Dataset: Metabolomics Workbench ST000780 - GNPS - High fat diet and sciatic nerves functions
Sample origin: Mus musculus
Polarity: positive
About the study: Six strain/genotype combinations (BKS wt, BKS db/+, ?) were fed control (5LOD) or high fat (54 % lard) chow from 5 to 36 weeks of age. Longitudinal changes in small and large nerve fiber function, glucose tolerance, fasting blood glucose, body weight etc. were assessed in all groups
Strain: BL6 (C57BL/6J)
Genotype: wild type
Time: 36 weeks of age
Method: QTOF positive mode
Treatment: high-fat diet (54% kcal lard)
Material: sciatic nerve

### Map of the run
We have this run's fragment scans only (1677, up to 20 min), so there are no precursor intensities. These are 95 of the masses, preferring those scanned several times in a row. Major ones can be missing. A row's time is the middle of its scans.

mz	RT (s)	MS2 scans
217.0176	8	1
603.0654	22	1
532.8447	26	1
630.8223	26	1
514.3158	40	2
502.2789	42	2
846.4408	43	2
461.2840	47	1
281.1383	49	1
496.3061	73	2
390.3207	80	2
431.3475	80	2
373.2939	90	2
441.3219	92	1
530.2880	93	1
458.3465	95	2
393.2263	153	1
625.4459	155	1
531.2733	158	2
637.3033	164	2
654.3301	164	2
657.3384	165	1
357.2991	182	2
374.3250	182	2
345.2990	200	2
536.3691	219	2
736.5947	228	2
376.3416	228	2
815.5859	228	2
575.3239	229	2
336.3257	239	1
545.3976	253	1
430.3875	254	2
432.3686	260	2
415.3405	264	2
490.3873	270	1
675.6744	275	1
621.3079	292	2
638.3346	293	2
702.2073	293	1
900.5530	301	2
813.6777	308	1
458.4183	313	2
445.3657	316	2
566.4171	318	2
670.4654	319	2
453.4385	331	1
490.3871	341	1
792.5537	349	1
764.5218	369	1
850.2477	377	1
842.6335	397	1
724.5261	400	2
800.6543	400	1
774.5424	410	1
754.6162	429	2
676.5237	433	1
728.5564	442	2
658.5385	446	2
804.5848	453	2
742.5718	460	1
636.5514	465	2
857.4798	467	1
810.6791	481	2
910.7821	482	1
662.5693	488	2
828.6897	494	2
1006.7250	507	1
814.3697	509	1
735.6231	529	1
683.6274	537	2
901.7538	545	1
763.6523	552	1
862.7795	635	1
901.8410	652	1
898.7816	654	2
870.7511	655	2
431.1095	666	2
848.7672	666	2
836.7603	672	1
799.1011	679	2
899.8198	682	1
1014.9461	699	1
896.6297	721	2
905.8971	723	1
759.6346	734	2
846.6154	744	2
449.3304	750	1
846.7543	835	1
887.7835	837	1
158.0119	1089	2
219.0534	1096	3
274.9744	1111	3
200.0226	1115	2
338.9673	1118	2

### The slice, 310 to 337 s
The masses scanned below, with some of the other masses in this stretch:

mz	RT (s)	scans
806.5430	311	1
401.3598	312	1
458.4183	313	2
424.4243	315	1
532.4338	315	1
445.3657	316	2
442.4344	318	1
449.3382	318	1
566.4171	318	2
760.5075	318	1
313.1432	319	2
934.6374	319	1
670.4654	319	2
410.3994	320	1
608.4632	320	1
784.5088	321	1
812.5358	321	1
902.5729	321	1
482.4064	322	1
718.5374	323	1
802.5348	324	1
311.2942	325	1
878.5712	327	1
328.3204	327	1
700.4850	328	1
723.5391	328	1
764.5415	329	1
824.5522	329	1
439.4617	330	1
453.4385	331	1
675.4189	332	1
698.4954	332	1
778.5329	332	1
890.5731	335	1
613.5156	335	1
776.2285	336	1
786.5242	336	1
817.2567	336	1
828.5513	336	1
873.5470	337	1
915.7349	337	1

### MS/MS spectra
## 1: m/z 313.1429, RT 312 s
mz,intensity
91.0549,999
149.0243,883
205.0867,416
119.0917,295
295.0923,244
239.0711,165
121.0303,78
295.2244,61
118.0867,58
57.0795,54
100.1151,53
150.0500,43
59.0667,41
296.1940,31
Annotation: Likely Benzyl butyl phthalate, CCCCOC(=O)c1ccccc1C(=O)OCc1ccccc1 or a close isomer (C19H20O4, [M+H]+). Class: Benzene and substituted derivatives.
Ranked candidates for C19H20O4 [M+H]+:
  Benzyl butyl phthalate, CCCCOC(=O)c1ccccc1C(=O)OCc1ccccc1: 0.43
  something else: 0.57
Peak formulas, by exact mass:
  91.0549 C7H7+
  149.0243 C8H5O3+ (loss of C11H16O)
  205.0867 C12H13O3+ (loss of C7H8O)
  239.0711 C15H11O3+ (loss of C4H10O)

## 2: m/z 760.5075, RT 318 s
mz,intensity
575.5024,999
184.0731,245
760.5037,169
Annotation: C40H75NO10P+; most likely C40H74NO10P as [M+H]+. No structure assigned. Class: Glycerophospholipids.
Peak formulas, by exact mass:
  184.0731 C5H15NO4P+
  575.5024 C37H67O4+ (loss of C3H8NO6P)

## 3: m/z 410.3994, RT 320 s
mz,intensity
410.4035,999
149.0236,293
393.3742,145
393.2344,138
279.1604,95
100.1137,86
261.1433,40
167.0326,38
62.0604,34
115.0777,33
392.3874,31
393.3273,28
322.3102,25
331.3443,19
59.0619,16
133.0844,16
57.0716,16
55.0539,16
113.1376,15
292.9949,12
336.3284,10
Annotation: Best ion formula, uncertain: C26H52NO2+.

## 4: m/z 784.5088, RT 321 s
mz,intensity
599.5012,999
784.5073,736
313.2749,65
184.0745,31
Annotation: Fragments are those of a phosphatidylserine. Mass fits PS 36:4, C42H74NO10P, as [M+H]+.
Peak formulas, by exact mass:
  313.2749 C19H37O3+
  784.5073 C42H75NO10P+ (precursor)

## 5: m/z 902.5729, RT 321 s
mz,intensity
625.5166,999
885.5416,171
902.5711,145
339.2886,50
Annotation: C47H85NO13P+; most likely C47H81O13P as [M+NH4]+. No structure assigned. Class: Glycerophospholipids.
Peak formulas, by exact mass:
  339.2886 C21H39O3+
  902.5711 C47H85NO13P+ (precursor)

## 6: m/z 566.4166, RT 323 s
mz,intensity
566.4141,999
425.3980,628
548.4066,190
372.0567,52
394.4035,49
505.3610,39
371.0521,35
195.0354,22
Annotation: Fragments are those of a lysophosphatidylethanolamine. Mass fits LPE 24:0, C29H60NO7P, as [M+H]+.
Peak formulas, by exact mass:
  394.4035 C26H52NO+ (loss of C3H9O6P)
  425.3980 C27H53O3+ (loss of C2H8NO4P)
  548.4066 C29H59NO6P+ (loss of H2O)
  566.4141 C29H61NO7P+ (precursor)

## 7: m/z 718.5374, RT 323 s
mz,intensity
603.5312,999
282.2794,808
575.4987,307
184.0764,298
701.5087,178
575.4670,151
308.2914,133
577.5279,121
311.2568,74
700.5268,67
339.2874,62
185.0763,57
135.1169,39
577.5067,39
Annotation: Best ion formula, uncertain: C39H77NO8P+. A better scan would help confirm this.
Ranked candidates for C39H76NO8P [M+H]+:
  CCCCCCC=CCCCCCCCC(=O)NCCOP(=O)(O)OCC(O)COC(=O)CCCCCCCCCCCCCCCCC: 0.10
  CCCCCCCCC=CCCCCCCCC(=O)OCC(O)COP(=O)(O)OCCNC(=O)CCCCCCCCCCCCCCC: 0.05
  CCCCCCC=CCCCCCCCCCC(=O)OCC(O)COP(=O)(O)OCCNC(=O)CCCCCCCCCCCCCCC: 0.04
  CCCCCCCCCCCC=CCCCCC(=O)OCC(O)COP(=O)(O)OCCNC(=O)CCCCCCCCCCCCCCC: 0.04
  something else: 0.77
Peak formulas, by exact mass:
  184.0764 C12H10NO+
  282.2794 C18H36NO+
  311.2568 C19H35O3+
  575.4670 C36H63O5+
  700.5268 C39H75NO7P+ (loss of H2O)
  701.5087 C39H74O8P+ (loss of NH3)

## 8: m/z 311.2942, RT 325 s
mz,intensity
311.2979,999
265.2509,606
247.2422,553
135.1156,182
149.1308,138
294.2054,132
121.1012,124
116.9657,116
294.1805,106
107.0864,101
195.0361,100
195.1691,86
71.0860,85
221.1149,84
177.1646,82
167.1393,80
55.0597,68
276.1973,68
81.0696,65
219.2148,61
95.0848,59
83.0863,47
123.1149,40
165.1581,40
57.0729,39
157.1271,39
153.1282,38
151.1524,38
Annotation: Composition C20H39O2+; not identified further.

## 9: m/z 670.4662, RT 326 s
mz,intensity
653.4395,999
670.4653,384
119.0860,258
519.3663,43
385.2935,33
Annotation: C40H64NO7+; most likely C40H60O7 as [M+NH4]+. No structure assigned.
Peak formulas, by exact mass:
  119.0860 C9H11+
  519.3663 C31H51O6+ (loss of C9H13NO)
  653.4395 C40H61O7+ (loss of NH3)
  670.4653 C40H64NO7+ (precursor)

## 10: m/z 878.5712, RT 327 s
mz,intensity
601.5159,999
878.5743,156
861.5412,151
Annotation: C45H85NO13P+; most likely C45H81O13P as [M+NH4]+. No structure assigned. Class: Glycerophospholipids.

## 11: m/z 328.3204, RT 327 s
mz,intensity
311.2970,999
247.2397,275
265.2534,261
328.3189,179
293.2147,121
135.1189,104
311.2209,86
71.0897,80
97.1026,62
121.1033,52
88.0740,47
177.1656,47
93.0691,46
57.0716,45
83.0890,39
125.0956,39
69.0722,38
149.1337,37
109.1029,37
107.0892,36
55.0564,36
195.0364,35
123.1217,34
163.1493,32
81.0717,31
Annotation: Best ion formula, uncertain: C20H42NO2+. Another ion of the same compound would help confirm this.
Peak formulas, by exact mass:
  93.0691 C7H9+
  97.1026 C7H13+
  177.1656 C13H21+
  265.2534 C18H33O+
  311.2970 C20H39O2+ (loss of NH3)
  328.3189 C20H42NO2+ (precursor)

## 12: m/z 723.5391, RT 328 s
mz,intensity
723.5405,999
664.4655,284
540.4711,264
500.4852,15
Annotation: A weak lead: SM 34:2;O2, C39H77N2O6P, [M+Na]+.
Peak formulas, by exact mass:
  664.4655 C36H68NNaO6P+ (loss of C3H9N)
  723.5405 C39H77N2NaO6P+ (precursor)

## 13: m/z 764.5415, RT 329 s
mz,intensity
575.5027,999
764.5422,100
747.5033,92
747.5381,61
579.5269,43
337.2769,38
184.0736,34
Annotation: [M+NH4]+ of PG 34:2, C40H75O10P (rule-based lipid annotation). Sum composition; the individual chains are not resolved.
Peak formulas, by exact mass:
  575.5027 C37H67O4+
  764.5422 C40H79NO10P+ (precursor)

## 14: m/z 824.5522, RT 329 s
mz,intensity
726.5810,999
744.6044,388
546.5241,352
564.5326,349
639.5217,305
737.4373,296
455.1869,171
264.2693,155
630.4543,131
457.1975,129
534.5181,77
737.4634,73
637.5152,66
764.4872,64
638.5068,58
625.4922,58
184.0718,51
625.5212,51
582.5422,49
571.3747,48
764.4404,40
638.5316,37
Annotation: Best ion formula, uncertain: C42H82NO12S+.
Peak formulas, by exact mass:
  264.2693 C18H34N+
  546.5241 C36H68NO2+
  638.5068 C34H72NO7S+ (loss of C8H10O5)
  639.5217 C38H71O7+ (loss of C4H11NO5S)
  744.6044 C42H82NO9+ (loss of SO3)

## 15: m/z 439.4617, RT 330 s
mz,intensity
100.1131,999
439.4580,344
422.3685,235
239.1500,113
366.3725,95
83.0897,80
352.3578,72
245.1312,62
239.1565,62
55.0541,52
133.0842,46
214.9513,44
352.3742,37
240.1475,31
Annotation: Composition C28H59N2O+; not identified further. A better scan would help confirm this.
Peak formulas, by exact mass:
  55.0541 C4H7+
  100.1131 C6H14N+
  352.3578 C23H46NO+ (loss of C5H13N)
  366.3725 C24H48NO+ (loss of C4H11N)

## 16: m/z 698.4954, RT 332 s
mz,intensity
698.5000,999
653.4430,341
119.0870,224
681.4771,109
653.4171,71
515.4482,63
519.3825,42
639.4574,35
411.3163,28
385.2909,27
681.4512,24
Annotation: Mass differences fit NH3 to 681.4771, C2H7N to 653.4430. By mass alone: 119.0870 C9H11+.

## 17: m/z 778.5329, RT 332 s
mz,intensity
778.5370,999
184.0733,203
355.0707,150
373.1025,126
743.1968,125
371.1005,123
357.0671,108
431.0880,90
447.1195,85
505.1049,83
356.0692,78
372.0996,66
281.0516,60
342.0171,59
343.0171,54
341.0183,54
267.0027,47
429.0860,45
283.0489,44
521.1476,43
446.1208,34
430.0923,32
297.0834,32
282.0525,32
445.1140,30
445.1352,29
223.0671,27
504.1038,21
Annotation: Level 3: PC 36:6 | C44H76NO8P | [M+H]+.
Peak formulas, by exact mass:
  184.0733 C5H15NO4P+
  282.0525 C12H13NO5P+
  283.0489 C15H9NO5+•
  372.0996 C19H19NO5P+
  778.5370 C44H77NO8P+ (precursor)

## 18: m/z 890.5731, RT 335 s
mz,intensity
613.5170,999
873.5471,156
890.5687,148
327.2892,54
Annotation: C46H85NO13P+; most likely C46H81O13P as [M+NH4]+. No structure assigned. Class: Glycerophospholipids.
Peak formulas, by exact mass:
  327.2892 C20H39O3+
  873.5471 C46H82O13P+ (loss of NH3)
  890.5687 C46H85NO13P+ (precursor)

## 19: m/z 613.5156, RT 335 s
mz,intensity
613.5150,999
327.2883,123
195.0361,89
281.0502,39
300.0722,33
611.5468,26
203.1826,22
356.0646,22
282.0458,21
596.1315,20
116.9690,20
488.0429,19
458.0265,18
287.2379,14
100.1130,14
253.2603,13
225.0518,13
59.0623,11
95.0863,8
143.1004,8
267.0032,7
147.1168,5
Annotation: By mass alone: 100.1130 C6H14N+, 95.0863 C7H11+.

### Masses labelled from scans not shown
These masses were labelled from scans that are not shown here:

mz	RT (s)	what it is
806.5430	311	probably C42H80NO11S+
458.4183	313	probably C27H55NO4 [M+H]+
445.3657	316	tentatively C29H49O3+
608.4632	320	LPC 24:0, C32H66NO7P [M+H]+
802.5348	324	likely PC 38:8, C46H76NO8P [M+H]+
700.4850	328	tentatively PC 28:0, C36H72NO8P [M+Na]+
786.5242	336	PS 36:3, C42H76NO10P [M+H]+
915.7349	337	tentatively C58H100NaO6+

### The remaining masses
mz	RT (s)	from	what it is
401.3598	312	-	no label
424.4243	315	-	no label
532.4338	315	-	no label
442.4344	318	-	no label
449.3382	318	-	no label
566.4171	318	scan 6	LPE 24:0, C29H60NO7P [M+H]+
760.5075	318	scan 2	probably C40H74NO10P [M+H]+
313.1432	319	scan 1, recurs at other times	likely Benzyl butyl phthalate or an isomer, C19H20O4 [M+H]+, usually a lab contaminant (perhaps background, or a peak's tail)
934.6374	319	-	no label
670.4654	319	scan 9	probably C40H60O7 [M+NH4]+
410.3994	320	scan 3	tentatively C26H52NO2+
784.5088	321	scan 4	PS 36:4, C42H74NO10P [M+H]+
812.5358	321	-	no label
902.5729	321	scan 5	probably C47H81O13P [M+NH4]+
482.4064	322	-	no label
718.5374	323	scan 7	tentatively C39H77NO8P+
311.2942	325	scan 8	probably C20H39O2+
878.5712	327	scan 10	probably C45H81O13P [M+NH4]+
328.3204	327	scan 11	tentatively C20H42NO2+
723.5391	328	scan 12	tentatively SM 34:2;O2, C39H77N2O6P [M+Na]+
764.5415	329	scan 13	PG 34:2 or its isomer BMP, C40H75O10P [M+NH4]+
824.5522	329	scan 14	tentatively C42H82NO12S+
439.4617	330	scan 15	probably C28H59N2O+
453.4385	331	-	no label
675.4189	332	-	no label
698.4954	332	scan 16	no label
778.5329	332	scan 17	PC 36:6, C44H76NO8P [M+H]+
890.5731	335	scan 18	probably C46H81O13P [M+NH4]+
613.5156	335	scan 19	no label
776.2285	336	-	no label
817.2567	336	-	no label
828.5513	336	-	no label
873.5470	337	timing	probably [M+H]+ of the molecule that gives 890.5731 (C46H81O13P)

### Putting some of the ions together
- At 335 s, 2 masses probably come from one molecule, C46H81O13P: 890.5731 [M+NH4]+ and 873.5470 [M+H]+.